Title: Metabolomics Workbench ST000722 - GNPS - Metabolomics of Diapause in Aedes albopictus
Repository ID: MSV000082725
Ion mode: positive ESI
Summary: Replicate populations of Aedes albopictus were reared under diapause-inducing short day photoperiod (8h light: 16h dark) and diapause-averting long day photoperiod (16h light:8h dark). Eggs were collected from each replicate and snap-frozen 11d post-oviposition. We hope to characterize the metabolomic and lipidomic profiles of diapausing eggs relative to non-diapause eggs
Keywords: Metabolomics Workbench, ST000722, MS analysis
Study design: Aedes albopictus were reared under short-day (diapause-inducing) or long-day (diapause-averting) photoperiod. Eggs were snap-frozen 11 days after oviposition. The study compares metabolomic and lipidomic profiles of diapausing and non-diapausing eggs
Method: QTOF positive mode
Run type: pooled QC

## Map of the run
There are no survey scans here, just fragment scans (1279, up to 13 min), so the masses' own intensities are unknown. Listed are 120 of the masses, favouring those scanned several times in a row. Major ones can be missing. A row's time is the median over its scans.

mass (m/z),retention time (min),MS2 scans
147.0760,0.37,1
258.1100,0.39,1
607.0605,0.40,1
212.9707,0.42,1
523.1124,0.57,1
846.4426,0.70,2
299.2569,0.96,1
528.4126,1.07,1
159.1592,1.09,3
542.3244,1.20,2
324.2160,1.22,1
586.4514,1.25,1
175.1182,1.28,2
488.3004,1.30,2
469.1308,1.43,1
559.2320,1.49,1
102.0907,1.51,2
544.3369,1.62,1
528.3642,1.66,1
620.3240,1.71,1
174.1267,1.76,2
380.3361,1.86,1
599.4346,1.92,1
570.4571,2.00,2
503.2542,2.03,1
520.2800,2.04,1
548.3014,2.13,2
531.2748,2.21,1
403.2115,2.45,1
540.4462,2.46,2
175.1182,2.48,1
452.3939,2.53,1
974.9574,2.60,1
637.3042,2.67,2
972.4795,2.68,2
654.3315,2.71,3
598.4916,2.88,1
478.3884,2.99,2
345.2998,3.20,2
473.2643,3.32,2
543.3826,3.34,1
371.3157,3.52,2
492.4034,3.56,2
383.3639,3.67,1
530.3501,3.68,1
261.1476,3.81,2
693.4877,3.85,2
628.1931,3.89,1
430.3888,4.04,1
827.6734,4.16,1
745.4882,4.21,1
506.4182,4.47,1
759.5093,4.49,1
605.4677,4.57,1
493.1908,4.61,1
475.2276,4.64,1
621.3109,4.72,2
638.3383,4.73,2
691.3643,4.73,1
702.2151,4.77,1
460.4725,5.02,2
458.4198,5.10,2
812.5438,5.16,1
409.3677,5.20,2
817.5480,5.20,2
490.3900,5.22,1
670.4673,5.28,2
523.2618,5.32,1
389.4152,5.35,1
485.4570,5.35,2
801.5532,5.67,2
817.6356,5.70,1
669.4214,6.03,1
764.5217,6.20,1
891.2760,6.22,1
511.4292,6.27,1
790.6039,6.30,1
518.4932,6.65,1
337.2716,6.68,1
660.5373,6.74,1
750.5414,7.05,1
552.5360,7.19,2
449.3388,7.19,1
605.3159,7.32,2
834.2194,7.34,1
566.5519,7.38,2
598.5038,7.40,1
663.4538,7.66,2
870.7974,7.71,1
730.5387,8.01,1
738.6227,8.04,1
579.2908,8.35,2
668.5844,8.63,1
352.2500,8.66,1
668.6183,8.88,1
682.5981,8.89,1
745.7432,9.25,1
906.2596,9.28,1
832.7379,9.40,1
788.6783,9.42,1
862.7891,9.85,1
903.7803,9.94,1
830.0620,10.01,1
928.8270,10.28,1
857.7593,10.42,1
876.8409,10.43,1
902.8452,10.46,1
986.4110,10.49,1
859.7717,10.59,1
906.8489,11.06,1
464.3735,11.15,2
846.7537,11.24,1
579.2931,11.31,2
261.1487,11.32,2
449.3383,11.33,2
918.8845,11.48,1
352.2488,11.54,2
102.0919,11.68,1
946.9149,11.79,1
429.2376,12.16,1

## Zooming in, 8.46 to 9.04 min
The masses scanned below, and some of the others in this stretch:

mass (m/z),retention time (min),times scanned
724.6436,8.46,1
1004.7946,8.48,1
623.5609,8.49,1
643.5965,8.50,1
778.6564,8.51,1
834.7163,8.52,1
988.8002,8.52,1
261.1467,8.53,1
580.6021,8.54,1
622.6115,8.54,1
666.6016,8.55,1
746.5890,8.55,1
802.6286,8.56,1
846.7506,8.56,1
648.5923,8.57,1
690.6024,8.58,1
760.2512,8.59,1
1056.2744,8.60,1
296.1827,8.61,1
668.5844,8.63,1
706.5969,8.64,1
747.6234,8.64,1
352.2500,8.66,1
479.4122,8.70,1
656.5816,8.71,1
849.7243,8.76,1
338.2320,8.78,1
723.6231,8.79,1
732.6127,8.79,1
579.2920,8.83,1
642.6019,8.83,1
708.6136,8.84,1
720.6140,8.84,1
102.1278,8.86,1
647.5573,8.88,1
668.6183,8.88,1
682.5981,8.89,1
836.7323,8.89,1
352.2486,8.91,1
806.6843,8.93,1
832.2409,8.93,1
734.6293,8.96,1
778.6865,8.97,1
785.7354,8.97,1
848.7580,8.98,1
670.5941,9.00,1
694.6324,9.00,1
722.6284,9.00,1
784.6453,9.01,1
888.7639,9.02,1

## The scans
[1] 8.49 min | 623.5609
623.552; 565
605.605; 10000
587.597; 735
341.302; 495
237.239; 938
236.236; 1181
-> The ion is C39H75O5+. Much of the strong signal is not assigned to this ion.

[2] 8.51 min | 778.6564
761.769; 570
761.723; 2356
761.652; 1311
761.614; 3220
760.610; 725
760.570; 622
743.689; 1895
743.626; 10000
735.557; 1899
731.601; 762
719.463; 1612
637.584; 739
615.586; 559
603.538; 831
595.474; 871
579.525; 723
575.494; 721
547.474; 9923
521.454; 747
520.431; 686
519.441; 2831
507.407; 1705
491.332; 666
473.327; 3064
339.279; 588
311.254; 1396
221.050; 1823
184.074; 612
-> Best ion formula, uncertain: C47H88NO7+. This spectrum alone may not be enough to confirm it.

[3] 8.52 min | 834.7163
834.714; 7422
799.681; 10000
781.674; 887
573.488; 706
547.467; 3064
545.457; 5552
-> Best ion formula, uncertain: C51H96NO7+.
Assigned peaks:
545.457: C35H61O4+
547.467: C35H63O4+
573.488: C37H65O4+
781.674: C51H89O5+ loss of 2 H2O + NH3
799.681: C51H91O6+ loss of H2O + NH3
834.714: C51H96NO7+ (precursor)

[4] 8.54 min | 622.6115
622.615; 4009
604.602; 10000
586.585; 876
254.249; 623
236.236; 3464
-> Tentatively the lipid Cer 40:1;O2 (C40H79NO3, [M+H]+). Estimated probability 0.55.
Assigned peaks:
236.236: C16H30N+
254.249: C16H32NO+
604.602: C40H78NO2+ loss of H2O
622.615: C40H80NO3+ (precursor)

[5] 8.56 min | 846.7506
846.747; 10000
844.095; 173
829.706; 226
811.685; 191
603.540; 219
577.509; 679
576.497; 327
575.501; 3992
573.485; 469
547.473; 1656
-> [M+NH4]+ of TG 50:3, C53H96O6 (rule-based lipid annotation).
Assigned peaks:
547.473: C35H63O4+
573.485: C37H65O4+
575.501: C37H67O4+
576.497: C36H66NO4+
846.747: C53H100NO6+ (precursor)

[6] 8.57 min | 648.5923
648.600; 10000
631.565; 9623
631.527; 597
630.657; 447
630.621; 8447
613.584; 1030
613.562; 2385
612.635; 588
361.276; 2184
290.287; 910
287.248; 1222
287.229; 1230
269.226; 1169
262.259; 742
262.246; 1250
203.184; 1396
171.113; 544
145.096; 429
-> The ion is C41H78NO4+. This scan alone may not settle the call.

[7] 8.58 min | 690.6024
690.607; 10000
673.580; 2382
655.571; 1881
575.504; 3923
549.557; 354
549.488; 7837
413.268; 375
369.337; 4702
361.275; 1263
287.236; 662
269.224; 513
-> DG 20:0_20:4, C43H76O5, [M+NH4]+; diacylglycerol by its class-specific fragments.
Assigned peaks:
287.236: C20H31O+
361.275: C23H37O3+
369.337: C23H45O3+
549.488: C35H65O4+
549.557: C37H73O2+
575.504: C37H67O4+
673.580: C43H77O5+ loss of NH3
690.607: C43H80NO5+ (precursor)

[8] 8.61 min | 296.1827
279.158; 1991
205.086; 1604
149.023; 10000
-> Likely Dibutyl phthalate, CCCCOC(=O)c1ccccc1C(=O)OCCCC or a close isomer (C16H22O4, [M+NH4]+). Estimated probability 0.90. Likely class: Benzene and substituted derivatives.
Assigned peaks:
149.023: C8H5O3+
279.158: C16H23O4+ loss of NH3
Possible structures for C16H22O4 [M+NH4]+ (probability):
Dibutyl phthalate, CCCCOC(=O)c1ccccc1C(=O)OCCCC: 45%
Diisobutyl phthalate, CC(C)COC(=O)c1ccccc1C(=O)OCC(C)C: 3%
something else: 52%

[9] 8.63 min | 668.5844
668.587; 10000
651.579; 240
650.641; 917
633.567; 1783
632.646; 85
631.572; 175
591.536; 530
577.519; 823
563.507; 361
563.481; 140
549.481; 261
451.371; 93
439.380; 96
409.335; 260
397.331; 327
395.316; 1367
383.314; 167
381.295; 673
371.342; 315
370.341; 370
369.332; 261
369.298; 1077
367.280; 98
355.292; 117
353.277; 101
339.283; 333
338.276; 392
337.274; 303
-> Best ion formula, uncertain: C40H78NO6+. Estimated probability 0.56.
Assigned peaks:
337.274: C21H37O3+
369.298: C22H41O4+
383.314: C23H43O4+
395.316: C24H43O4+
397.331: C24H45O4+
439.380: C27H51O4+
577.519: C37H69O4+ loss of C3H9NO2
591.536: C38H71O4+ loss of C2H7NO2
668.587: C40H78NO6+ (precursor)

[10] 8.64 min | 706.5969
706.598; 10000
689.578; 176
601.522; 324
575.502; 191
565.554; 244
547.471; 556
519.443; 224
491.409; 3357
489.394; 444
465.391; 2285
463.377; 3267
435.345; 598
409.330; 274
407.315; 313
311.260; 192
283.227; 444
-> triacylglycerol; TG 40:3; C43H76O6; [M+NH4]+. Only the total of carbons and double bonds is known.
Assigned peaks:
283.227: C17H31O3+
407.315: C25H43O4+
409.330: C25H45O4+
435.345: C27H47O4+
463.377: C29H51O4+
465.391: C29H53O4+
489.394: C31H53O4+
491.409: C31H55O4+
519.443: C33H59O4+
547.471: C35H63O4+
565.554: C37H73O3+
575.502: C37H67O4+
706.598: C43H80NO6+ (precursor)

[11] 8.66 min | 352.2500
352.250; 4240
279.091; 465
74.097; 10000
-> Best ion formula, uncertain: C20H34NO4+. This scan alone may not settle the call. Estimated probability 0.86.
Assigned peaks:
74.097: C4H12N+
352.250: C20H34NO4+ (precursor)

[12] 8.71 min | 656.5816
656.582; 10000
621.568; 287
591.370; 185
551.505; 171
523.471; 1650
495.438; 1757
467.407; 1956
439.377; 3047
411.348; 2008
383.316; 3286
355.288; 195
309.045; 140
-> [M+NH4]+ of TG 36:0, C39H74O6 (rule-based lipid annotation). Only the total of carbons and double bonds is known.
Assigned peaks:
383.316: C23H43O4+
411.348: C25H47O4+
439.377: C27H51O4+
467.407: C29H55O4+
495.438: C31H59O4+
523.471: C33H63O4+
656.582: C39H78NO6+ (precursor)

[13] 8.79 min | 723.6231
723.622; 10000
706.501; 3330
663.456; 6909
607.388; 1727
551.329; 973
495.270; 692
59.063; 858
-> Best ion formula, uncertain: C43H83N2O6+. Another ion of the same compound would help confirm this.

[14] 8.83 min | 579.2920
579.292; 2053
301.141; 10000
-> Best ion formula, uncertain: C32H44NaO8+. This scan alone may not settle the call. Estimated probability 0.82.

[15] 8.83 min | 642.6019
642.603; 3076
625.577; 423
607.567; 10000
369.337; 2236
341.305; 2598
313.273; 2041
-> Fragments are those of a diacylglycerol. Mass fits DG 36:0, C39H76O5, as [M+NH4]+. Sum composition; the individual chains are not resolved.
Assigned peaks:
313.273: C19H37O3+
341.305: C21H41O3+
369.337: C23H45O3+
607.567: C39H75O4+ loss of H2O + NH3
625.577: C39H77O5+ loss of NH3
642.603: C39H80NO5+ (precursor)

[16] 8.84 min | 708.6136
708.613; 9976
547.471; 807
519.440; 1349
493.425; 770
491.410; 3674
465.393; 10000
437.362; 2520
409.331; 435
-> [M+NH4]+ of TG 40:2, C43H78O6 (rule-based lipid annotation).
Assigned peaks:
409.331: C25H45O4+
437.362: C27H49O4+
465.393: C29H53O4+
491.410: C31H55O4+
493.425: C31H57O4+
519.440: C33H59O4+
547.471: C35H63O4+
708.613: C43H82NO6+ (precursor)

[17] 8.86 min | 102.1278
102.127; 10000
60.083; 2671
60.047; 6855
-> Best ion formula, uncertain: C6H16N+.

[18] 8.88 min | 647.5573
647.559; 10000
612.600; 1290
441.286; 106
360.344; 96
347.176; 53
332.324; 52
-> Appears at about the same time as scan 15, and the two masses fit one molecule, C39H76O5, as [M+NH4]+ there and [M+Na]+ here. The ion is then C39H76NaO5+.

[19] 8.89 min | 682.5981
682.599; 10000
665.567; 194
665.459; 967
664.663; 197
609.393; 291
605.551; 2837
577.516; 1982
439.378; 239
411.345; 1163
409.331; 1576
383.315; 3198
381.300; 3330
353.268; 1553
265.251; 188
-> triacylglycerol; TG 38:1; C41H76O6; [M+NH4]+.
Assigned peaks:
265.251: C18H33O+
353.268: C21H37O4+
381.300: C23H41O4+
383.315: C23H43O4+
409.331: C25H45O4+
411.345: C25H47O4+
439.378: C27H51O4+
577.516: C37H69O4+
605.551: C39H73O4+ loss of C2H7NO2
665.567: C41H77O6+ loss of NH3
682.599: C41H80NO6+ (precursor)

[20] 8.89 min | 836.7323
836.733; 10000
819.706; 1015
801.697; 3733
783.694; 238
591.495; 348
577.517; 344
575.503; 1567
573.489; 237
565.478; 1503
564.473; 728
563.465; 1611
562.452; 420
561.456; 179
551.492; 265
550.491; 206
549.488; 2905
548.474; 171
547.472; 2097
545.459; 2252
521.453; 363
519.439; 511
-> Best ion formula, uncertain: C51H98NO7+.
Assigned peaks:
519.439: C33H59O4+
521.453: C33H61O4+
547.472: C35H63O4+
549.488: C35H65O4+
563.465: C35H63O5+
565.478: C35H65O5+
575.503: C37H67O4+
577.517: C37H69O4+
591.495: C37H67O5+
801.697: C51H93O6+ loss of H2O + NH3
819.706: C51H95O7+ loss of NH3
836.733: C51H98NO7+ (precursor)

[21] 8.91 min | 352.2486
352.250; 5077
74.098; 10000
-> The ion is C20H34NO4+. This scan alone may not settle the call.

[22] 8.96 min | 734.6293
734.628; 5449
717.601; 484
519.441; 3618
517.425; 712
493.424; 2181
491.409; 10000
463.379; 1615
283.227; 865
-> Lipid: TG 42:3 (C45H80O6, [M+NH4]+). Only the total of carbons and double bonds is known.
Assigned peaks:
283.227: C17H31O3+
463.379: C29H51O4+
491.409: C31H55O4+
493.424: C31H57O4+
517.425: C33H57O4+
519.441: C33H59O4+
717.601: C45H81O6+ loss of NH3
734.628: C45H84NO6+ (precursor)

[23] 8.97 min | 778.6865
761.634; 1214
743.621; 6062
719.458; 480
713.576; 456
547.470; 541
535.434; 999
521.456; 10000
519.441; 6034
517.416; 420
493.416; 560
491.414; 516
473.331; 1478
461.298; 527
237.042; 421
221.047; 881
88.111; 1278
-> Best ion formula, uncertain: C48H92NO6+. Estimated probability 0.62.
Assigned peaks:
519.441: C33H59O4+
521.456: C33H61O4+
535.434: C33H59O5+
547.470: C35H63O4+

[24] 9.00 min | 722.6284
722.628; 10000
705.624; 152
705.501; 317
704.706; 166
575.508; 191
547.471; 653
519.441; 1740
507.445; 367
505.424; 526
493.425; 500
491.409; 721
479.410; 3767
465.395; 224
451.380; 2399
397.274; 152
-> Level 3: TG 41:2 | C44H80O6 | [M+NH4]+.
Assigned peaks:
397.274: C26H37O3+
451.380: C28H51O4+
465.395: C29H53O4+
479.410: C30H55O4+
491.409: C31H55O4+
493.425: C31H57O4+
505.424: C32H57O4+
519.441: C33H59O4+
547.471: C35H63O4+
722.628: C44H84NO6+ (precursor)

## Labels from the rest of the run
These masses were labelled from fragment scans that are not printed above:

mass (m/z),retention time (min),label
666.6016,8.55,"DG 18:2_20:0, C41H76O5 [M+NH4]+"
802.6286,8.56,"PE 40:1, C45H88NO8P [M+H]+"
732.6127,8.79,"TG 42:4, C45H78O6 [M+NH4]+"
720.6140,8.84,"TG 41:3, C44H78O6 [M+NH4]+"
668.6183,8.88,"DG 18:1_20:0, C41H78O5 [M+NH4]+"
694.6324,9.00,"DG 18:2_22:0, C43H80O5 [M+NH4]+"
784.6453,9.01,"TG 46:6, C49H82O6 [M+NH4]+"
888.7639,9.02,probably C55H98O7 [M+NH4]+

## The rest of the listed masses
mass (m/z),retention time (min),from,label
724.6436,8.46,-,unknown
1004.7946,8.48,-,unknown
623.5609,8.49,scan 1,probably C39H75O5+ (the spectrum may be mixed)
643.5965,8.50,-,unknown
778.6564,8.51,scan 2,tentatively C47H88NO7+
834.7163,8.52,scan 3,tentatively C51H96NO7+
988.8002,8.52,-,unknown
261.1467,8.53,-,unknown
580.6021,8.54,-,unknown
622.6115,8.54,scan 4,"tentatively Cer 40:1;O2, C40H79NO3 [M+H]+"
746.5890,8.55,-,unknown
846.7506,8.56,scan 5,"TG 50:3, C53H96O6 [M+NH4]+"
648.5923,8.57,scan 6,probably C41H78NO4+
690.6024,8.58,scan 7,"DG 20:0_20:4, C43H76O5 [M+NH4]+"
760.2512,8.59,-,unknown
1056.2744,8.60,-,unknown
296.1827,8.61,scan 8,"likely Dibutyl phthalate or an isomer, C16H22O4 [M+NH4]+, usually a lab contaminant"
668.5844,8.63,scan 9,tentatively C40H78NO6+
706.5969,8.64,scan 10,"TG 40:3, C43H76O6 [M+NH4]+"
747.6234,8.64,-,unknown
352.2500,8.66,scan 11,tentatively C20H34NO4+
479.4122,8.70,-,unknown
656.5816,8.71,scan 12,"TG 36:0, C39H74O6 [M+NH4]+"
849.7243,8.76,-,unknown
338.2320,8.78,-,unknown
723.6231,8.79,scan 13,tentatively C43H83N2O6+
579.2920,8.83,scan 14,tentatively C32H44NaO8+
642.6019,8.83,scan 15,"DG 36:0, C39H76O5 [M+NH4]+"
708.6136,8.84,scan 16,"TG 40:2, C43H78O6 [M+NH4]+"
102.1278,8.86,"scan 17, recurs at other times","tentatively C6H16N+ (perhaps background, or a peak's tail)"
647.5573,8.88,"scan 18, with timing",probably [M+Na]+ of the molecule that gives 642.6019 (DG 36:0)
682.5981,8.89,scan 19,"TG 38:1, C41H76O6 [M+NH4]+"
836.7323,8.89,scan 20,tentatively C51H98NO7+
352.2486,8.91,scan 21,probably C20H34NO4+
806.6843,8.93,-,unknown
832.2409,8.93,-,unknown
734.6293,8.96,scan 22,"TG 42:3, C45H80O6 [M+NH4]+"
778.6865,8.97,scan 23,tentatively C48H92NO6+
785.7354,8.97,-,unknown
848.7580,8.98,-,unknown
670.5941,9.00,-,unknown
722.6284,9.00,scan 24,"TG 41:2, C44H80O6 [M+NH4]+"

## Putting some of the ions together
- At 8.83 min, 2 masses probably come from one molecule, DG 36:0 (C39H76O5): 642.6019 [M+NH4]+ and 647.5573 [M+Na]+.